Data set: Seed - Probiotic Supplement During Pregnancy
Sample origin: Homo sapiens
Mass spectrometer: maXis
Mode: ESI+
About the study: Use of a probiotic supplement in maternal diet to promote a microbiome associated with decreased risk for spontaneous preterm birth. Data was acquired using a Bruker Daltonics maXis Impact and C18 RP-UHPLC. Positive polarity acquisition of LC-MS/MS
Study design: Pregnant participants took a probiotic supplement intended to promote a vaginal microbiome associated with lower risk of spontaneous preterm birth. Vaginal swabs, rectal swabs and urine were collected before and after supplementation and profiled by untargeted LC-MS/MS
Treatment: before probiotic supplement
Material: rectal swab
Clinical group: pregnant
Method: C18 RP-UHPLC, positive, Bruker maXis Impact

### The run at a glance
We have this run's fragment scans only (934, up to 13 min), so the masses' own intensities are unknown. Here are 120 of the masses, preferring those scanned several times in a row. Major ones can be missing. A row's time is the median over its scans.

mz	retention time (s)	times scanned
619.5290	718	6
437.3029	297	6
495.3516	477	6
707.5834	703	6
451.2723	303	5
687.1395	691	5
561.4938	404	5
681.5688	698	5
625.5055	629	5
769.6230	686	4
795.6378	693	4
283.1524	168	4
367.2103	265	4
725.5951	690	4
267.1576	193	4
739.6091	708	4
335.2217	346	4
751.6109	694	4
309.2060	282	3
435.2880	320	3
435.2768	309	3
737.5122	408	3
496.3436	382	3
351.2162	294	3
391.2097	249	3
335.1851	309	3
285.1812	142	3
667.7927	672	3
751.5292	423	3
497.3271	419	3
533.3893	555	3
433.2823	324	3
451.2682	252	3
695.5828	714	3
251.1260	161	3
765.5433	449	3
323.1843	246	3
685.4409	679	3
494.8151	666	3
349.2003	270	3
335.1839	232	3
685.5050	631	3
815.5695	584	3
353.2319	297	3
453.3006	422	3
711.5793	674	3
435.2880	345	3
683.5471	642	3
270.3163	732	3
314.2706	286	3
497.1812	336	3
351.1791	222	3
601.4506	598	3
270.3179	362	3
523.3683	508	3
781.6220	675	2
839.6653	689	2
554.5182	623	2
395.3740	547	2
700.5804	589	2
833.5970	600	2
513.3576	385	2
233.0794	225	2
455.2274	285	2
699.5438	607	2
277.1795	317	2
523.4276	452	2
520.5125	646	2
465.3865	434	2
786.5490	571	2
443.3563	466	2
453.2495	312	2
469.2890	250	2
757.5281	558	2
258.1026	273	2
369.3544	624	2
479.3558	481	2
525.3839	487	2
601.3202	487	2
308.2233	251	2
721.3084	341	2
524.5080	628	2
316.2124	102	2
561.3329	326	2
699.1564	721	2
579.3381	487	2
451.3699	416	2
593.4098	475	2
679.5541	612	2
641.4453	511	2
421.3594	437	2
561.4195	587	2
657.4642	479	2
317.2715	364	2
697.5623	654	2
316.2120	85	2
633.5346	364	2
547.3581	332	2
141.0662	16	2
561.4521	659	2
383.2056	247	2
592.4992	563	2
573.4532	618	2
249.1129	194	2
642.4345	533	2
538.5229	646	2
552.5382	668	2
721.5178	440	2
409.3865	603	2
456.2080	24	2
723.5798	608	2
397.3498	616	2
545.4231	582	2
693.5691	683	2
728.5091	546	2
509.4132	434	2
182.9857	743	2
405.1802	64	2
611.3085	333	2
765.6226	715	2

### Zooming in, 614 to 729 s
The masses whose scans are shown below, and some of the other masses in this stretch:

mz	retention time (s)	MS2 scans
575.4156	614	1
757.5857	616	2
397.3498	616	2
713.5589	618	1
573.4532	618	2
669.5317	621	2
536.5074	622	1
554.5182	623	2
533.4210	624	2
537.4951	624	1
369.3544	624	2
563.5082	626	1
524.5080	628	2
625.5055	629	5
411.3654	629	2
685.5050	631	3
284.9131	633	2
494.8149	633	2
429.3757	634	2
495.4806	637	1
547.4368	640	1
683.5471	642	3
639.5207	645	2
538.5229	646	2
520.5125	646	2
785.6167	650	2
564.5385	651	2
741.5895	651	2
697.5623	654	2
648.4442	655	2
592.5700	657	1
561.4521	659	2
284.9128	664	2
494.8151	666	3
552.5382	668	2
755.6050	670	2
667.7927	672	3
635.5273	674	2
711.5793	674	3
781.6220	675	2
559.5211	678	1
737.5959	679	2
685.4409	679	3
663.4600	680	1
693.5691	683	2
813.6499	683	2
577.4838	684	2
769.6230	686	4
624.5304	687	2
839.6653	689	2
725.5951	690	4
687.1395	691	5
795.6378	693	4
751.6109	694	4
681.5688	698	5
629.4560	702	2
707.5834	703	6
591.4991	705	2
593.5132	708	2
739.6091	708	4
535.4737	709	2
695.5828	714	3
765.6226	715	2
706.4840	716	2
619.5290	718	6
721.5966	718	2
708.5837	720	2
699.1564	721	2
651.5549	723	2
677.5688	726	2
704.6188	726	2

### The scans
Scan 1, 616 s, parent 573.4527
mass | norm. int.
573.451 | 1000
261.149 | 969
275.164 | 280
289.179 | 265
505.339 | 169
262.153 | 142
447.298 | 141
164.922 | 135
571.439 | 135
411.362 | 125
No confident formula. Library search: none.

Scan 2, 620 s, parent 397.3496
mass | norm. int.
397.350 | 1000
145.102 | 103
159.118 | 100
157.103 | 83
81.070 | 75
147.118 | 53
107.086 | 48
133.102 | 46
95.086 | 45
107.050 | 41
Ion formula C28H45O+; adduct and structure open. Confidence 1.00.
Annotated peaks: 397.350 = precursor | 159.118 = C12H15+ | 157.103 = C12H13+ | 147.118 = C11H15+ | 145.102 = C11H13+ | 133.102 = C10H13+ | 107.086 = C8H11+ | 107.050 = C7H7O+ | 95.086 = C7H11+ | 81.070 = C6H9+
Chance of each structure for C28H44O [M+H]+: ergosta-5,7,24(28)-trien-3beta-ol, C=C(CCC(C)C1CCC2C3=CC=C4CC(O)CCC4(C)C3CCC21C)C(C)C, p=21% | not listed, p=79%

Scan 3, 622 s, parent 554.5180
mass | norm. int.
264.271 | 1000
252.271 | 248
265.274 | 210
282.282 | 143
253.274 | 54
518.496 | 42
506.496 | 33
Likely formula C34H67NO4 ([M+H]+, ion C34H68NO4+). Confidence 1.00.
Annotated peaks: 518.496 = C34H64NO2+ | 282.282 = C18H36NO+ | 264.271 = C18H34N+ | 252.271 = C17H34N+

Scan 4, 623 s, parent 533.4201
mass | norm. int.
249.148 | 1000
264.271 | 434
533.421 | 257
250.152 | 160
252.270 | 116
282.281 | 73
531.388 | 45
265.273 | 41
Candidate ion formulas, none certain: C28H57N2O7+, score 0.15. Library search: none.

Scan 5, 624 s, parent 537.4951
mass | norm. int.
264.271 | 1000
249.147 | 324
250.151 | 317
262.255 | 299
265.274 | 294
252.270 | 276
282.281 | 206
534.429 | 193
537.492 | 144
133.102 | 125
Best ion formula, uncertain: C34H65O4+. Another ion of the same compound would help confirm this. Much of the strong signal is not assigned to this ion.

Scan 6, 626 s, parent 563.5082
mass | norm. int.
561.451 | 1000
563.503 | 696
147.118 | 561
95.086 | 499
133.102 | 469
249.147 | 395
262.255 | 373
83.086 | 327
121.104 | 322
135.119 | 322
Fragments with one fitting formula: 147.118 C11H15+, 135.119 C10H15+, 121.104 C9H13+, 83.086 C6H11+. No confident formula. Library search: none.

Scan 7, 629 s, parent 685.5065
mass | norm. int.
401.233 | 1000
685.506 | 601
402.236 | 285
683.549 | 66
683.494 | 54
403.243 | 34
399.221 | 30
Best ion formula, uncertain: C40H70NaO7+. Confidence 0.64.
Annotated peaks: 685.506 = precursor | 401.233 = C22H34NaO5+

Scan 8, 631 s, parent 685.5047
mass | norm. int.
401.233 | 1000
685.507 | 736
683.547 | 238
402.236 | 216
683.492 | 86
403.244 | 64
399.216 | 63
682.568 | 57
Best ion formula, uncertain: C40H70NaO7+. Confidence 0.64.
Annotated peaks: 685.507 = precursor | 401.233 = C22H34NaO5+ | 399.216 = C22H32NaO5+

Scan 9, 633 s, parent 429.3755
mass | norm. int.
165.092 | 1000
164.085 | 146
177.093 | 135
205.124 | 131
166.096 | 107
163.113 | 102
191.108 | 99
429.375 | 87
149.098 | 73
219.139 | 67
Likely formula C29H48O2 ([M+H]+, ion C29H49O2+). Confidence 0.74. Likely class: Prenol lipids.
Annotated peaks: 429.375 = precursor | 219.139 = C14H19O2+ | 205.124 = C13H17O2+ | 191.108 = C12H15O2+ | 177.093 = C11H13O2+ | 165.092 = C10H13O2+ | 163.113 = C11H15O+ | 149.098 = C10H13O+

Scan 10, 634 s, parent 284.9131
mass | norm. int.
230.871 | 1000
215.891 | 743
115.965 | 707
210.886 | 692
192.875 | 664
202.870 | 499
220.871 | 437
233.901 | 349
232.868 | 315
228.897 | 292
Reads as inorganic or metal-containing ion. Confidence 0.80.

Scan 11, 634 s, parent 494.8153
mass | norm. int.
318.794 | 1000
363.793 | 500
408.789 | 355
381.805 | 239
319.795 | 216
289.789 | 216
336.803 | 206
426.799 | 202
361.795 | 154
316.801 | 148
Reads as inorganic or metal-containing ion. Confidence 0.80.

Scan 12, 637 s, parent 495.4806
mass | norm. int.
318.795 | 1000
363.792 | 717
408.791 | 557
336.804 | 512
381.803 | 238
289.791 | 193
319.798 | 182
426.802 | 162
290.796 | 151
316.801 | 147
No confident formula. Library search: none.

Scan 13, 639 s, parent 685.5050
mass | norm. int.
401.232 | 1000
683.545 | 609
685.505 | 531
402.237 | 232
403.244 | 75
Best ion formula, uncertain: C40H70NaO7+. Confidence 0.64.
Annotated peaks: 685.505 = precursor | 401.232 = C22H34NaO5+

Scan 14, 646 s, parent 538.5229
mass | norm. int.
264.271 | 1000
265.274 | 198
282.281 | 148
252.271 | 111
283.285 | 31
Fragments are those of a ceramide. Mass fits Cer 18:1;O2/16:0, C34H67NO3, as [M+H]+.
Annotated peaks: 282.281 = C18H36NO+ | 264.271 = C18H34N+ | 252.271 = C17H34N+

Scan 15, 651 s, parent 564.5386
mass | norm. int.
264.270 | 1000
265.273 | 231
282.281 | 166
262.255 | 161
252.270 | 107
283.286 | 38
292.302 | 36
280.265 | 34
The fragments point to ceramide: Cer 18:1;O2/18:1, C36H69NO3, [M+H]+. Double-bond positions are not determined.
Annotated peaks: 282.281 = C18H36NO+ | 264.270 = C18H34N+ | 262.255 = C18H32N+ | 252.270 = C17H34N+

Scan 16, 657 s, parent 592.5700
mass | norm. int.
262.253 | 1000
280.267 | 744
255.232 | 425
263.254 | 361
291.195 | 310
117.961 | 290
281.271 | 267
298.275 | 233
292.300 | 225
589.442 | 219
Likely the lipid Cer 38:2;O2 (C38H73NO3, [M+H]+). Confidence 0.74.
Annotated peaks: 298.275 = C18H36NO2+ | 292.300 = C20H38N+ | 280.267 = C18H34NO+ | 262.253 = C18H32N+ | 255.232 = C16H31O2+

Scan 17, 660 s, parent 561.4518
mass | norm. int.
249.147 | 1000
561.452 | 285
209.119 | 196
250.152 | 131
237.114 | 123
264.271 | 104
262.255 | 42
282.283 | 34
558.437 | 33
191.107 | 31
Candidate ion formulas, none certain: C30H61N2O7+, score 0.21. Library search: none.

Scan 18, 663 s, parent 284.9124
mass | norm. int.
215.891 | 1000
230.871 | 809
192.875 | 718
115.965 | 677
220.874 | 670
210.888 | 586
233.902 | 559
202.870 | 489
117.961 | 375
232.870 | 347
Reads as inorganic or metal-containing ion. Confidence 0.80.

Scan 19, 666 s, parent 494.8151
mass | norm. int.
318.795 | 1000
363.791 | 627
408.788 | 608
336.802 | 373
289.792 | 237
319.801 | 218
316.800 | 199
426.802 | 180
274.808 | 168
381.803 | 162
Reads as inorganic or metal-containing ion. Confidence 0.80.

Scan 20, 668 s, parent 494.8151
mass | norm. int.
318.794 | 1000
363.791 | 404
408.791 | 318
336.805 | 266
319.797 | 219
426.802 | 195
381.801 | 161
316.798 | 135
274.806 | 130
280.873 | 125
Reads as inorganic or metal-containing ion. Confidence 0.80.

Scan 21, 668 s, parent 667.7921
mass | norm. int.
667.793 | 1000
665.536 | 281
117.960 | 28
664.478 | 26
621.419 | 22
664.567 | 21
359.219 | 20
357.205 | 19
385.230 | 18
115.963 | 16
Reads as inorganic or metal-containing ion. This scan alone may not settle the call. Confidence 0.73.

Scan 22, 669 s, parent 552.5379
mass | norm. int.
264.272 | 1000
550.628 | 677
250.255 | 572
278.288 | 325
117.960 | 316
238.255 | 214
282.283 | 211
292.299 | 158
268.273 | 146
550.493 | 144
Lipid: Cer 35:1;O2 (C35H69NO3, [M+H]+).
Annotated peaks: 292.299 = C20H38N+ | 282.283 = C18H36NO+ | 278.288 = C19H36N+ | 264.272 = C18H34N+ | 250.255 = C17H32N+ | 238.255 = C16H32N+

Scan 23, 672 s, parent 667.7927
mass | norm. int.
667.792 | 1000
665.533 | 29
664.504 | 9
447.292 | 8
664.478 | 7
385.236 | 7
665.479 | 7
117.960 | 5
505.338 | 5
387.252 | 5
Reads as inorganic or metal-containing ion. This scan alone may not settle the call. Confidence 0.55.

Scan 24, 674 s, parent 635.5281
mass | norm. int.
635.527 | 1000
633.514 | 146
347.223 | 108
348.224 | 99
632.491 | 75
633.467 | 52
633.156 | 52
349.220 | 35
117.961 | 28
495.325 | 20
Best ion formula, uncertain: C39H71O6+.

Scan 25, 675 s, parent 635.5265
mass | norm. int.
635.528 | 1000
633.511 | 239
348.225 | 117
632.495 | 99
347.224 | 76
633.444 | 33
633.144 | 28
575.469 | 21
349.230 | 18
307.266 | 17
Best ion formula, uncertain: C39H71O6+. This scan alone may not settle the call.

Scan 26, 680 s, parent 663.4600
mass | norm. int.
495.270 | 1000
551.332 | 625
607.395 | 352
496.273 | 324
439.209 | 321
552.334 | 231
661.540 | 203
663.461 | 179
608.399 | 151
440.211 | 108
[M+H]+ of C42H63O4P. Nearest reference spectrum Tris(2,4-di-tert-butylphenyl)phosphate, CC(C)(C)c1ccc(OP(=O)(Oc2ccc(C(C)(C)C)cc2C(C)(C)C)Oc2ccc(C(C)(C)C)cc2C(C)(C)C)c(C(C)(C)C)c1; the fit is partial, so an isomer is as likely.
Annotated peaks: 663.461 = precursor | 607.395 = C38H56O4P+ | 551.332 = C34H48O4P+ | 495.270 = C30H40O4P+ | 439.209 = C26H32O4P+

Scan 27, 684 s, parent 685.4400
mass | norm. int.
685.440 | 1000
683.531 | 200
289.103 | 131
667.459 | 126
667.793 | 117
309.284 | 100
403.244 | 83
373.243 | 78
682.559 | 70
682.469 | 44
Appears at about the same time as scan 26, and together they fit one molecule, C42H63O4P, as [M+H]+ there and [M+Na]+ here. The ion is then C42H63NaO4P+.

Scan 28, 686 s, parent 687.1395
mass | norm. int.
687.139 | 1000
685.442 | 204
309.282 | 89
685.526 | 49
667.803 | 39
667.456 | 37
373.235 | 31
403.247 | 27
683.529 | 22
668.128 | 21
Reads as inorganic or metal-containing ion. This scan alone may not settle the call. Confidence 0.73.

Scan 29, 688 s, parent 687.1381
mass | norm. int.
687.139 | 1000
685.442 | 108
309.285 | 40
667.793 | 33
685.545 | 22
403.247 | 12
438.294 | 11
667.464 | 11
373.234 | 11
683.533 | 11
Reads as inorganic or metal-containing ion. This scan alone may not settle the call. Confidence 0.68.

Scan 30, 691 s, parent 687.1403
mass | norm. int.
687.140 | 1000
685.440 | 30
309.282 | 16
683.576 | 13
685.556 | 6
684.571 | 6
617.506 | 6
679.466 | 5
Reads as inorganic or metal-containing ion. This scan alone may not settle the call. Confidence 0.77.

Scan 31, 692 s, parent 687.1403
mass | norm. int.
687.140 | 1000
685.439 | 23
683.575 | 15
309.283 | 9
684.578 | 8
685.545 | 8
Reads as inorganic or metal-containing ion. This scan alone may not settle the call. Confidence 0.77.

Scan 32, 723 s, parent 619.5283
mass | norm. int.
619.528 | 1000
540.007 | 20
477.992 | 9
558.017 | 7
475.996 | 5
Best ion formula, uncertain: C39H71O5+. This scan alone may not settle the call.

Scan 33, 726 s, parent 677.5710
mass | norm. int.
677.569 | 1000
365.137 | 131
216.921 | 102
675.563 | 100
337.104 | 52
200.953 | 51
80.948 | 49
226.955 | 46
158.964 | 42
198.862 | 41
Best ion formula, uncertain: C37H78N2O6P+. This scan alone may not settle the call.

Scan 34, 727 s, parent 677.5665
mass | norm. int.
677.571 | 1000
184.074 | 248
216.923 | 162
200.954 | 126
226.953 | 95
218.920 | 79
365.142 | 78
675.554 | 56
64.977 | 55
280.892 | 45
[M+H]+ of SM 32:0;O2, C37H77N2O6P (rule-based lipid annotation).
Annotated peaks: 677.571 = precursor | 184.074 = C5H15NO4P+

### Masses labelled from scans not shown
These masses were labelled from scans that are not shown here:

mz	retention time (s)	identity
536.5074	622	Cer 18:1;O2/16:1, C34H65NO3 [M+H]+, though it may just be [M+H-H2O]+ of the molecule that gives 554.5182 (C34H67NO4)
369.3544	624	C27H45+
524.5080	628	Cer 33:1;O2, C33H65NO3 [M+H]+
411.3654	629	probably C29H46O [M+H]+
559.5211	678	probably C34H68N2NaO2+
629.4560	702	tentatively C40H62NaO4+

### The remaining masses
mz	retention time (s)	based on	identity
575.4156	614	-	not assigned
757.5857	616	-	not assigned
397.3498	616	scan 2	C28H45O+
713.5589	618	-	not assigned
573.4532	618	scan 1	not assigned
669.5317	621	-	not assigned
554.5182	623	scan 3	probably C34H67NO4 [M+H]+
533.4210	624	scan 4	not assigned
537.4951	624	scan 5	tentatively C34H65O4+ (the spectrum may be mixed)
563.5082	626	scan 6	not assigned
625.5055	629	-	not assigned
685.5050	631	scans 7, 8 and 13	tentatively C40H70NaO7+
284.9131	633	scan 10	probably an inorganic or metal-containing ion
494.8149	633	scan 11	probably an inorganic or metal-containing ion
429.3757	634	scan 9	probably C29H48O2 [M+H]+
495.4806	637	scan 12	not assigned
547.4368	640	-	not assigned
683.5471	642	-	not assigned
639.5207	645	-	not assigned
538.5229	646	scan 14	Cer 18:1;O2/16:0, C34H67NO3 [M+H]+
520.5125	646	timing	probably [M+H-H2O]+ of the molecule that gives 538.5229 (Cer 18:1;O2/16:0)
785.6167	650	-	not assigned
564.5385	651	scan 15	Cer 18:1;O2/18:1, C36H69NO3 [M+H]+
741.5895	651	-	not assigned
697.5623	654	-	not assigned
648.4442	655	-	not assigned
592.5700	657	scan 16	likely Cer 38:2;O2, C38H73NO3 [M+H]+
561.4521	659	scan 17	not assigned
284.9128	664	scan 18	probably an inorganic or metal-containing ion
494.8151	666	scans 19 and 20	probably an inorganic or metal-containing ion
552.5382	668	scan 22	Cer 35:1;O2, C35H69NO3 [M+H]+
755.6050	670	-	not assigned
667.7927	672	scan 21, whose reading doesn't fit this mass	not assigned
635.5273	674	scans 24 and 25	tentatively C39H71O6+
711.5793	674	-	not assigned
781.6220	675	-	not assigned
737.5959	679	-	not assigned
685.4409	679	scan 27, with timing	probably [M+Na]+ of the molecule that gives 663.4600 (tentatively Tris(2,4-di-tert-butylphenyl)phosphate or an isomer), usually a lab contaminant
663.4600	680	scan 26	tentatively Tris(2,4-di-tert-butylphenyl)phosphate or an isomer, C42H63O4P [M+H]+, usually a lab contaminant
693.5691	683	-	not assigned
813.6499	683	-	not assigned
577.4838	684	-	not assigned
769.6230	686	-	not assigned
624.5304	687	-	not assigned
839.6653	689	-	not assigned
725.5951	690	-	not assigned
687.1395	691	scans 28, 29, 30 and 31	probably an inorganic or metal-containing ion
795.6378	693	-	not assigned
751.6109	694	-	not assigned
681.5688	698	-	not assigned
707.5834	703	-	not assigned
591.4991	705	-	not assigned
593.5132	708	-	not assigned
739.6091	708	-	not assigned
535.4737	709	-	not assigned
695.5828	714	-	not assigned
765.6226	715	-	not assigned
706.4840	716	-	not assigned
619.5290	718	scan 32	tentatively C39H71O5+
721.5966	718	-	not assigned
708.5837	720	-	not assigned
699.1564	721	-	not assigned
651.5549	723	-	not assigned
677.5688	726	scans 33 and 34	SM 32:0;O2, C37H77N2O6P [M+H]+
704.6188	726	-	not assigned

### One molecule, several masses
- At 646 s, 2 masses probably come from one molecule, Cer 18:1;O2/16:0 (C34H67NO3): 538.5229 [M+H]+ and 520.5125 [M+H-H2O]+.
- At 680 s, 2 masses probably come from one molecule, tentatively Tris(2,4-di-tert-butylphenyl)phosphate or an isomer (C42H63O4P), usually a lab contaminant: 663.4600 [M+H]+ and 685.4409 [M+Na]+.